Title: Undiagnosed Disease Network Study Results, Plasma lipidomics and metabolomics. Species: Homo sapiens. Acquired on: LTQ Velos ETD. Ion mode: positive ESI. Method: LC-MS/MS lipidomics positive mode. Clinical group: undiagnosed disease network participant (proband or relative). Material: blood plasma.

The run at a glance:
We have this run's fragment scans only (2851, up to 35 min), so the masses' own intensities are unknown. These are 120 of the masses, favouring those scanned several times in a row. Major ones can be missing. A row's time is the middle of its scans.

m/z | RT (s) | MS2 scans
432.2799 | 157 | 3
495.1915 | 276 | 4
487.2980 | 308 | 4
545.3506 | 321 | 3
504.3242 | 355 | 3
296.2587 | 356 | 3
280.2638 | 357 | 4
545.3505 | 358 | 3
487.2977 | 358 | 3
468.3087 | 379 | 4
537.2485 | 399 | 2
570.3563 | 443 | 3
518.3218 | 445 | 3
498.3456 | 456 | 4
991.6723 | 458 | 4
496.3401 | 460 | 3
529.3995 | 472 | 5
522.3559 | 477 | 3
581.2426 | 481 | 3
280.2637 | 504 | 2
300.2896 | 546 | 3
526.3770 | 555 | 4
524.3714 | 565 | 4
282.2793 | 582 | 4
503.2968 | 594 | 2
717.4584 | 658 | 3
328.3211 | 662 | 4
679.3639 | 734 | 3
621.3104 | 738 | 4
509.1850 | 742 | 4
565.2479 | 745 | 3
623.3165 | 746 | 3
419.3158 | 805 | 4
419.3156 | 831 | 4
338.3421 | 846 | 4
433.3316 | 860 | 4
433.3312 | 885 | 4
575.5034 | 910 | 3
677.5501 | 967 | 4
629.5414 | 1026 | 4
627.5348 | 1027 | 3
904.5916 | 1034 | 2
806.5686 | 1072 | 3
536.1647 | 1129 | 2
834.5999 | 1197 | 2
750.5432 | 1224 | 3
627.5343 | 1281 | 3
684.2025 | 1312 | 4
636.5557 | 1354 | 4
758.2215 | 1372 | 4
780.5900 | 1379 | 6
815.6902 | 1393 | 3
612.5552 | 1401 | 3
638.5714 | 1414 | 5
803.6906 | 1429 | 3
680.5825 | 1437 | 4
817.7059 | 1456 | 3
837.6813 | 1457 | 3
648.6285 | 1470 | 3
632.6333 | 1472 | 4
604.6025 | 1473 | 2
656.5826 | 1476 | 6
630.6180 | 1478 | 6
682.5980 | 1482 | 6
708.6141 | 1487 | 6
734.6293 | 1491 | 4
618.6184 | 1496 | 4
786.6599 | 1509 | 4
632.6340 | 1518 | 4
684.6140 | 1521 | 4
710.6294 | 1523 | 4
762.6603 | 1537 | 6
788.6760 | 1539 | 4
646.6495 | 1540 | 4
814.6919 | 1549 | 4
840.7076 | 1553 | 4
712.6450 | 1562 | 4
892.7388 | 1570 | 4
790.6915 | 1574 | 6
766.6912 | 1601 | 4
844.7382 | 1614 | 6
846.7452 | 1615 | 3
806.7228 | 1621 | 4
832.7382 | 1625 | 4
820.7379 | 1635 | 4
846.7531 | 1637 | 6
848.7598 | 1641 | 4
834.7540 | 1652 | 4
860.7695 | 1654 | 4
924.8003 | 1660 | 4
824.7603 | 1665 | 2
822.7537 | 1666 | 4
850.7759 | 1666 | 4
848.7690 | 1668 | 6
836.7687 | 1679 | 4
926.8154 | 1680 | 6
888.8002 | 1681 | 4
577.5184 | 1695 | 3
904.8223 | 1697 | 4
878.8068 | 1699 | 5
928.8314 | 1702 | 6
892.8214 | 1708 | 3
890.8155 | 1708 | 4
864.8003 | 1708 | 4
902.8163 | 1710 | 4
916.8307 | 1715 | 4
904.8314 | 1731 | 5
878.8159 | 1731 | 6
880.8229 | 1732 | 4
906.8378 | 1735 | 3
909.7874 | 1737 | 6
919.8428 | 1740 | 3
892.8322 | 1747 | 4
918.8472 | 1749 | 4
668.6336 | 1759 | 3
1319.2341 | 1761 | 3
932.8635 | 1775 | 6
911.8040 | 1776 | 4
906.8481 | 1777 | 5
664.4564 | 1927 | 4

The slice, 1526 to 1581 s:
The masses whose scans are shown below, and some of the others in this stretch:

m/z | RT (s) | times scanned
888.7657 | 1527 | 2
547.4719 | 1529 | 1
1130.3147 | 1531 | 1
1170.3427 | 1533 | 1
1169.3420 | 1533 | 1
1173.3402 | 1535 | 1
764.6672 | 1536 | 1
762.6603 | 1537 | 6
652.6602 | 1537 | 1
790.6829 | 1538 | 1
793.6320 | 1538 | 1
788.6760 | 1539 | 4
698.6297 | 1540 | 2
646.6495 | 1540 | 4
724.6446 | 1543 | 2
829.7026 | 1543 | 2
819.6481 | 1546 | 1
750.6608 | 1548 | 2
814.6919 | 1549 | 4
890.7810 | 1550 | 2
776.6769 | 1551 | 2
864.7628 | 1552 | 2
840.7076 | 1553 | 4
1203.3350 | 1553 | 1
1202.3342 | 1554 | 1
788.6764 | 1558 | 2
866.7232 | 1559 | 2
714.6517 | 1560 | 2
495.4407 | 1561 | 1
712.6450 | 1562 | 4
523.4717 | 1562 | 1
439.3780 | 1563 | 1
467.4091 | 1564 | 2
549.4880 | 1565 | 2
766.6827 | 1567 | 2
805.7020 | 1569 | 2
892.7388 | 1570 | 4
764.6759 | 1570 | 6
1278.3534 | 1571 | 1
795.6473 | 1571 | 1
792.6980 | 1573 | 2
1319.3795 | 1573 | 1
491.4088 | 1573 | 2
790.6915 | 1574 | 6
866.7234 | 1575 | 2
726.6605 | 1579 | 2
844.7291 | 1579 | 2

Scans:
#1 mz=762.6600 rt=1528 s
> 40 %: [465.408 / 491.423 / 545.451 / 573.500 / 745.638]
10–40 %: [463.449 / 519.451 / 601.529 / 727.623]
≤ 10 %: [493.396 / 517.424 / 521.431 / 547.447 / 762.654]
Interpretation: Composition C47H88NO6+; not identified further.

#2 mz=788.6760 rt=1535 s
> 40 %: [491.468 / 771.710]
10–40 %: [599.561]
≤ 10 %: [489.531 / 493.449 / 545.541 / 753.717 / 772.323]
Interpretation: Ion formula probably C49H90NO6+. A better scan would help confirm this. Much of the strong signal is not assigned to this ion.

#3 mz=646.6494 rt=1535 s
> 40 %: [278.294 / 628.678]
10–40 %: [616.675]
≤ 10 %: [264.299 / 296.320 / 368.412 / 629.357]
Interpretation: Ion formula probably C43H84NO2+. A better scan would help confirm this. Much of the strong signal is not assigned to this ion.

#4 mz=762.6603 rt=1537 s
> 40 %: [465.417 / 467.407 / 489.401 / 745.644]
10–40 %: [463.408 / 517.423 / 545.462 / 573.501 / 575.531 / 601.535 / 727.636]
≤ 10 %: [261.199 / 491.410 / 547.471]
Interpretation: Ion formula probably C47H88NO6+.

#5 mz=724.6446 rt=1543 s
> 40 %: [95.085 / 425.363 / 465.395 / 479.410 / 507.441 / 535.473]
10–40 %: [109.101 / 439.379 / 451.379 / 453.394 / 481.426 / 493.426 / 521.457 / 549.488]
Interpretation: Level 3: TG 41:1 | C44H82O6 | [M+NH4]+.
Peaks: 95.085: C7H11+ | 109.101: C8H13+ | 425.363: C26H49O4+ | 439.379: C27H51O4+ | 451.379: C28H51O4+ | 453.394: C28H53O4+ | 465.395: C29H53O4+ | 479.410: C30H55O4+ | 481.426: C30H57O4+ | 493.426: C31H57O4+ | 507.441: C32H59O4+ | 521.457: C33H61O4+ | 535.473: C34H63O4+ | 549.488: C35H65O4+

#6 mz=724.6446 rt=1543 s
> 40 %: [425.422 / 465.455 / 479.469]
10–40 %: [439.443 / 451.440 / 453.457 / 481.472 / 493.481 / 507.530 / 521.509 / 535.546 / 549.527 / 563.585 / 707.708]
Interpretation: Composition C44H86NO6+; not identified further. Estimated probability 0.98. Likely class: Glycerolipids. A better scan would help confirm this.
Peaks: 535.546: C36H71O2+ | 549.527: C36H69O3+

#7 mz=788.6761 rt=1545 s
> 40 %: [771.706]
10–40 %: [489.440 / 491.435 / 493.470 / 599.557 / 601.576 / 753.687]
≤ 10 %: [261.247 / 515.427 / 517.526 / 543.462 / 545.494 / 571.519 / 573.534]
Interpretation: Ion formula probably C49H90NO6+.

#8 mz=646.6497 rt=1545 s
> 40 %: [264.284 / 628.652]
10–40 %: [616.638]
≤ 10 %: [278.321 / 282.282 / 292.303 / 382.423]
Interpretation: Ion formula probably C43H84NO2+. Much of the strong signal is not assigned to this ion.

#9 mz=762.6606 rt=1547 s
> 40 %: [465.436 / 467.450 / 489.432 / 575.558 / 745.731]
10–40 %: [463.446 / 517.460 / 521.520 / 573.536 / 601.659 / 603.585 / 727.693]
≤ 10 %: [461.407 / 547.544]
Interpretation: Ion formula probably C47H88NO6+.

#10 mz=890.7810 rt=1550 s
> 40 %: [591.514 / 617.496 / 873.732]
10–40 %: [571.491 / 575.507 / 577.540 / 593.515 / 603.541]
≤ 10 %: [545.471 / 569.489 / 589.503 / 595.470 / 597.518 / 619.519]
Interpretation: Ion formula probably C55H104NO7+. A better scan would help confirm this.

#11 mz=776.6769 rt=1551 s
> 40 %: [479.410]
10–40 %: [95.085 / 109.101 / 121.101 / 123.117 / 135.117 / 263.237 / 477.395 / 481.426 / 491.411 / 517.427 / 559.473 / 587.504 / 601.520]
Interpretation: [M+NH4]+ of TG 45:3, C48H86O6 (rule-based lipid annotation). Sum composition; the individual chains are not resolved.
Peaks: 95.085: C7H11+ | 109.101: C8H13+ | 121.101: C9H13+ | 123.117: C9H15+ | 135.117: C10H15+ | 263.237: C18H31O+ | 477.395: C30H53O4+ | 479.410: C30H55O4+ | 481.426: C30H57O4+ | 491.411: C31H55O4+ | 517.427: C33H57O4+ | 559.473: C36H63O4+ | 587.504: C38H67O4+ | 601.520: C39H69O4+

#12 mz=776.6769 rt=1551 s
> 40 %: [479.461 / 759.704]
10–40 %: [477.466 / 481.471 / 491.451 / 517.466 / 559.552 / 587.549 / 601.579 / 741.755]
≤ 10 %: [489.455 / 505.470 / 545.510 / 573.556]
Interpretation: Ion formula probably C48H90NO6+. A better scan would help confirm this. Much of the strong signal is not assigned to this ion.

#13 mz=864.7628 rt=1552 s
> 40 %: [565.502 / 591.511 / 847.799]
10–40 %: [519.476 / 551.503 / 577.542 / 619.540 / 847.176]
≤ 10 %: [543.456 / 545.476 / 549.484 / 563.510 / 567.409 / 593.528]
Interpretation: Ion formula probably C53H102NO7+. A better scan would help confirm this.

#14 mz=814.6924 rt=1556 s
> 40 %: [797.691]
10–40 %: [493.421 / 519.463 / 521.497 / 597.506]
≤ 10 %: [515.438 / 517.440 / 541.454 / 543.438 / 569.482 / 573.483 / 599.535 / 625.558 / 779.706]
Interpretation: Ion formula probably C51H92NO6+. A better scan would help confirm this. Estimated probability 0.75.
Peaks: 519.463: C30H63O6+ | 521.497: C37H63N+• | 625.558: C42H73O3+ | 797.691: C51H91NO5+•

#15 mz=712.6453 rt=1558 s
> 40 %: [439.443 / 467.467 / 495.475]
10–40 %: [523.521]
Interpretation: Composition C43H86NO6+; not identified further. A better scan would help confirm this.

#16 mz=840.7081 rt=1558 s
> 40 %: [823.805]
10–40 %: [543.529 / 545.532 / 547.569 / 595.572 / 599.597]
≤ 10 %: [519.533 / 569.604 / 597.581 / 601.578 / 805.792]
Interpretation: Ion formula probably C53H94NO6+. Much of the strong signal is not assigned to this ion.

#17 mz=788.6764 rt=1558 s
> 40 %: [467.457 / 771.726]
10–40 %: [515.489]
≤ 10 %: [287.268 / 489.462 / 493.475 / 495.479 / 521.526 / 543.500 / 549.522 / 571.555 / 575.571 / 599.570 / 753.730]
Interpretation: Ion formula probably C49H90NO6+.

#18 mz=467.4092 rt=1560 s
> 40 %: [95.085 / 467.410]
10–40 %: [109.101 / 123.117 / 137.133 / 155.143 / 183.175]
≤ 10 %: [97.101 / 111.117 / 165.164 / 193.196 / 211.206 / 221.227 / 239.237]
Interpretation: Ion formula probably C29H55O4+. Estimated probability 0.66. Likely class: Glycerolipids.
Peaks: 95.085: C7H11+ | 97.101: C7H13+ | 109.101: C8H13+ | 111.117: C8H15+ | 123.117: C9H15+ | 137.133: C10H17+ | 155.143: C10H19O+ | 165.164: C12H21+ | 183.175: C12H23O+ | 211.206: C14H27O+ | 239.237: C16H31O+ | 467.410: C29H55O4+ precursor

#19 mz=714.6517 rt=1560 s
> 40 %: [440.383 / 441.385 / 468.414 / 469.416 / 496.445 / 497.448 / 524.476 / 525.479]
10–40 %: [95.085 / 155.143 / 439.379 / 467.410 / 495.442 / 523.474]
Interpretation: Ion formula probably C43H86NO6+. What was isolated is the M+2 isotope of that ion.

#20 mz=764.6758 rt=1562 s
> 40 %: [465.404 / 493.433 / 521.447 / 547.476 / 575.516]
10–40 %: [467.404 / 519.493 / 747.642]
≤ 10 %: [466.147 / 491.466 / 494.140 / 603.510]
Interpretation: Composition C47H90NO6+; not identified further.

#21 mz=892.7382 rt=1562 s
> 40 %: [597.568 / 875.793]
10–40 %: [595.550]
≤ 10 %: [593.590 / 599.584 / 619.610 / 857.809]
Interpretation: Ion formula probably C57H98NO6+. Much of the strong signal is not assigned to this ion.

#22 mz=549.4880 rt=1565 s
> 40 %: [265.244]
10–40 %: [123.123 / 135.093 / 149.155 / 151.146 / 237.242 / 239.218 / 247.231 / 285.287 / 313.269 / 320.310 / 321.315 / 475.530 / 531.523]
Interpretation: Composition C35H65O4+; not identified further. A better scan would help confirm this.

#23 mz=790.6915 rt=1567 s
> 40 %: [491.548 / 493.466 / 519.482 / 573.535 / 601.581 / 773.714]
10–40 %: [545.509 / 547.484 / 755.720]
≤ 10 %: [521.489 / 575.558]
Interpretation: Ion formula probably C49H92NO6+. A better scan would help confirm this.

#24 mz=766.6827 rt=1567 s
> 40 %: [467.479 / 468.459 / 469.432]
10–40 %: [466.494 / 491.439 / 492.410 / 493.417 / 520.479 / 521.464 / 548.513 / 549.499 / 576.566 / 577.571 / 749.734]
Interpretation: Ion formula probably C47H90NO6+. What was isolated is the M+2 isotope of that ion.

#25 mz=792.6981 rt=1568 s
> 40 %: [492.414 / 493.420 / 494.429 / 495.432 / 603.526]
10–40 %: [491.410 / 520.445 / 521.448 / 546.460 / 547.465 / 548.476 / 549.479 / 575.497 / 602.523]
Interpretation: Ion formula probably C49H92NO6+. What was isolated is the M+2 isotope of that ion.

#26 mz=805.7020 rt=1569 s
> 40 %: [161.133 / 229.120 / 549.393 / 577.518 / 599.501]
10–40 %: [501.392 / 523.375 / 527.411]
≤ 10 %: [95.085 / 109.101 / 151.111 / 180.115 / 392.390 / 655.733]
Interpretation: Ion formula probably C49H93N2O6+. This ion alone may not settle the call. Estimated probability 0.80.
Peaks: 95.085: C7H11+ | 109.101: C8H13+ | 151.111: C10H15O+ | 161.133: C12H17+ | 392.390: C26H50NO+ | 501.392: C27H53N2O6+ | 523.375: C29H51N2O6+ | 577.518: C37H69O4+ | 599.501: C34H67N2O6+

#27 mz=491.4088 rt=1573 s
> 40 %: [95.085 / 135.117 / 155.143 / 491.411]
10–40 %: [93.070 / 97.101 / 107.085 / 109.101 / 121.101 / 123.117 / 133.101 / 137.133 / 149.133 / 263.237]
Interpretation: Composition C31H55O4+; not identified further. Estimated probability 0.98. Likely class: Glycerolipids.
Peaks: 93.070: C7H9+ | 95.085: C7H11+ | 97.101: C7H13+ | 107.085: C8H11+ | 109.101: C8H13+ | 121.101: C9H13+ | 123.117: C9H15+ | 133.101: C10H13+ | 135.117: C10H15+ | 137.133: C10H17+ | 149.133: C11H17+ | 155.143: C10H19O+ | 263.237: C18H31O+ | 491.411: C31H55O4+ precursor

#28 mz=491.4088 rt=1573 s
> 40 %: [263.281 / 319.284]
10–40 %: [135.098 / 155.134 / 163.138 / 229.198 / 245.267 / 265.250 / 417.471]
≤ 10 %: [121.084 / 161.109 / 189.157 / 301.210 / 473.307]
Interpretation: Ion formula probably C31H55O4+.

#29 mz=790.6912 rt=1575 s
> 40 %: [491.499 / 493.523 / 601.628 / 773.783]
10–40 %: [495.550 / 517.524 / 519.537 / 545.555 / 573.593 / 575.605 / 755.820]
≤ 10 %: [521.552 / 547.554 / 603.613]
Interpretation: Ion formula probably C49H92NO6+. A better scan would help confirm this. Estimated probability 0.79.
Peaks: 495.550: C34H71O+ | 601.628: C42H81O+

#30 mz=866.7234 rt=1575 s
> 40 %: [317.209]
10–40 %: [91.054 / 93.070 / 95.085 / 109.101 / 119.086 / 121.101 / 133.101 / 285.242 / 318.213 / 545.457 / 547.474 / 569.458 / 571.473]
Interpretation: Composition C55H96NO6+; not identified further. Estimated probability 1.00. Likely class: Glycerolipids.
Peaks: 91.054: C7H7+ | 93.070: C7H9+ | 95.085: C7H11+ | 109.101: C8H13+ | 119.086: C9H11+ | 121.101: C9H13+ | 133.101: C10H13+ | 285.242: C17H33O3+ | 545.457: C35H61O4+ | 547.474: C35H63O4+ | 569.458: C37H61O4+ | 571.473: C37H63O4+

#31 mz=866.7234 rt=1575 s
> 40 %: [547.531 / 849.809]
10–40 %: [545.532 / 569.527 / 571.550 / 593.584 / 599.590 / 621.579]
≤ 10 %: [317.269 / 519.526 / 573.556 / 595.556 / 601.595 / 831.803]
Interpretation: Composition C55H96NO6+; not identified further. A better scan would help confirm this.

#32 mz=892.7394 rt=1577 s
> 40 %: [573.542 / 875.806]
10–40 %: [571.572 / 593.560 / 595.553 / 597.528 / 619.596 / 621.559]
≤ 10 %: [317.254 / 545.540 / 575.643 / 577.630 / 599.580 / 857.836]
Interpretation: Ion formula probably C57H98NO6+.

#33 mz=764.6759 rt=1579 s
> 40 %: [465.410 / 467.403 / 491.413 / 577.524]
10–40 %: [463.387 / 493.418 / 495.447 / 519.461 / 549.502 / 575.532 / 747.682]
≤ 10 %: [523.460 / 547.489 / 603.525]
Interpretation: Composition C47H90NO6+; not identified further. Much of the strong signal is not assigned to this ion.

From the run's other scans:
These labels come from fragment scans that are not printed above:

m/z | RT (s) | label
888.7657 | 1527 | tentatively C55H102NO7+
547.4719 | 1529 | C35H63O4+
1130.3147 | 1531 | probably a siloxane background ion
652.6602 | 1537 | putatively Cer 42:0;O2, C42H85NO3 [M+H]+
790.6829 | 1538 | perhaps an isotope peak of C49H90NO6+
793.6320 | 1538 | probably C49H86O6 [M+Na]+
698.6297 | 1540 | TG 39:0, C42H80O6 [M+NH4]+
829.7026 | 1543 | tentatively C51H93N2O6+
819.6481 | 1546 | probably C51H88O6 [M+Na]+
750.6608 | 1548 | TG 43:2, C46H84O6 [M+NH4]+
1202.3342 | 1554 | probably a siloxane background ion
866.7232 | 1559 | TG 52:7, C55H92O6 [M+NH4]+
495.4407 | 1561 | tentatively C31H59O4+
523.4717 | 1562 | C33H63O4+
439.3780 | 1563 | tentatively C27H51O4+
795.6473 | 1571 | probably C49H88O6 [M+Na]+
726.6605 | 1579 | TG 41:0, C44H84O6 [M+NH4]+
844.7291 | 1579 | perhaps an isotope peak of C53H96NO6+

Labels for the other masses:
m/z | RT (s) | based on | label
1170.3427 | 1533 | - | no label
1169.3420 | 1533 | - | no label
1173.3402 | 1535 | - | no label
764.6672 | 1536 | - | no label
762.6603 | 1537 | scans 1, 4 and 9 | probably C47H88NO6+
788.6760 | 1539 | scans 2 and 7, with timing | probably [M+NH4]+ of the molecule that gives 793.6320 (C49H86O6)
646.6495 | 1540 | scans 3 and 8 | tentatively C43H84NO2+ (the spectrum may be mixed)
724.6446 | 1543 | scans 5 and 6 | TG 41:1, C44H82O6 [M+NH4]+
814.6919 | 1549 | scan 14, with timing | probably [M+NH4]+ of the molecule that gives 819.6481 (C51H88O6)
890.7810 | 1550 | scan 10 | tentatively C55H104NO7+
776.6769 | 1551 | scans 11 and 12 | TG 45:3, C48H86O6 [M+NH4]+
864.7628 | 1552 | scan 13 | tentatively C53H102NO7+
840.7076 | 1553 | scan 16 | tentatively C53H94NO6+ (the spectrum may be mixed)
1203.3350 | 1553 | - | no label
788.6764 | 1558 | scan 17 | tentatively C49H90NO6+
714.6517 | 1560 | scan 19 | perhaps an isotope peak of C43H86NO6+
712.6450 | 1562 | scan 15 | probably C43H86NO6+
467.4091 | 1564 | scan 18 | tentatively C29H55O4+
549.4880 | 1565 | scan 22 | probably C35H65O4+
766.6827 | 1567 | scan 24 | perhaps an isotope peak of C47H90NO6+
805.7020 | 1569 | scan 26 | tentatively C49H93N2O6+
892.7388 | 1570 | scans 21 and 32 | tentatively C57H98NO6+ (the spectrum may be mixed)
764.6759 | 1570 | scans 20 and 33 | probably C47H90NO6+
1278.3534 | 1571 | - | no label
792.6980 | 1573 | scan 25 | perhaps an isotope peak of C49H92NO6+
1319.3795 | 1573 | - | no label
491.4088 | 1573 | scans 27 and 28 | C31H55O4+
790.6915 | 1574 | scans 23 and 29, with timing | probably [M+NH4]+ of the molecule that gives 795.6473 (C49H88O6)
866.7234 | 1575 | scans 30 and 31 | C55H96NO6+

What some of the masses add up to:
- At 1538 s, 2 masses probably come from one molecule, C49H86O6: 793.6320 [M+Na]+ and 788.6760 [M+NH4]+.
- At 1546 s, 2 masses probably come from one molecule, C51H88O6: 819.6481 [M+Na]+ and 814.6919 [M+NH4]+.
- At 1571 s, 2 masses probably come from one molecule, C49H88O6: 795.6473 [M+Na]+ and 790.6915 [M+NH4]+.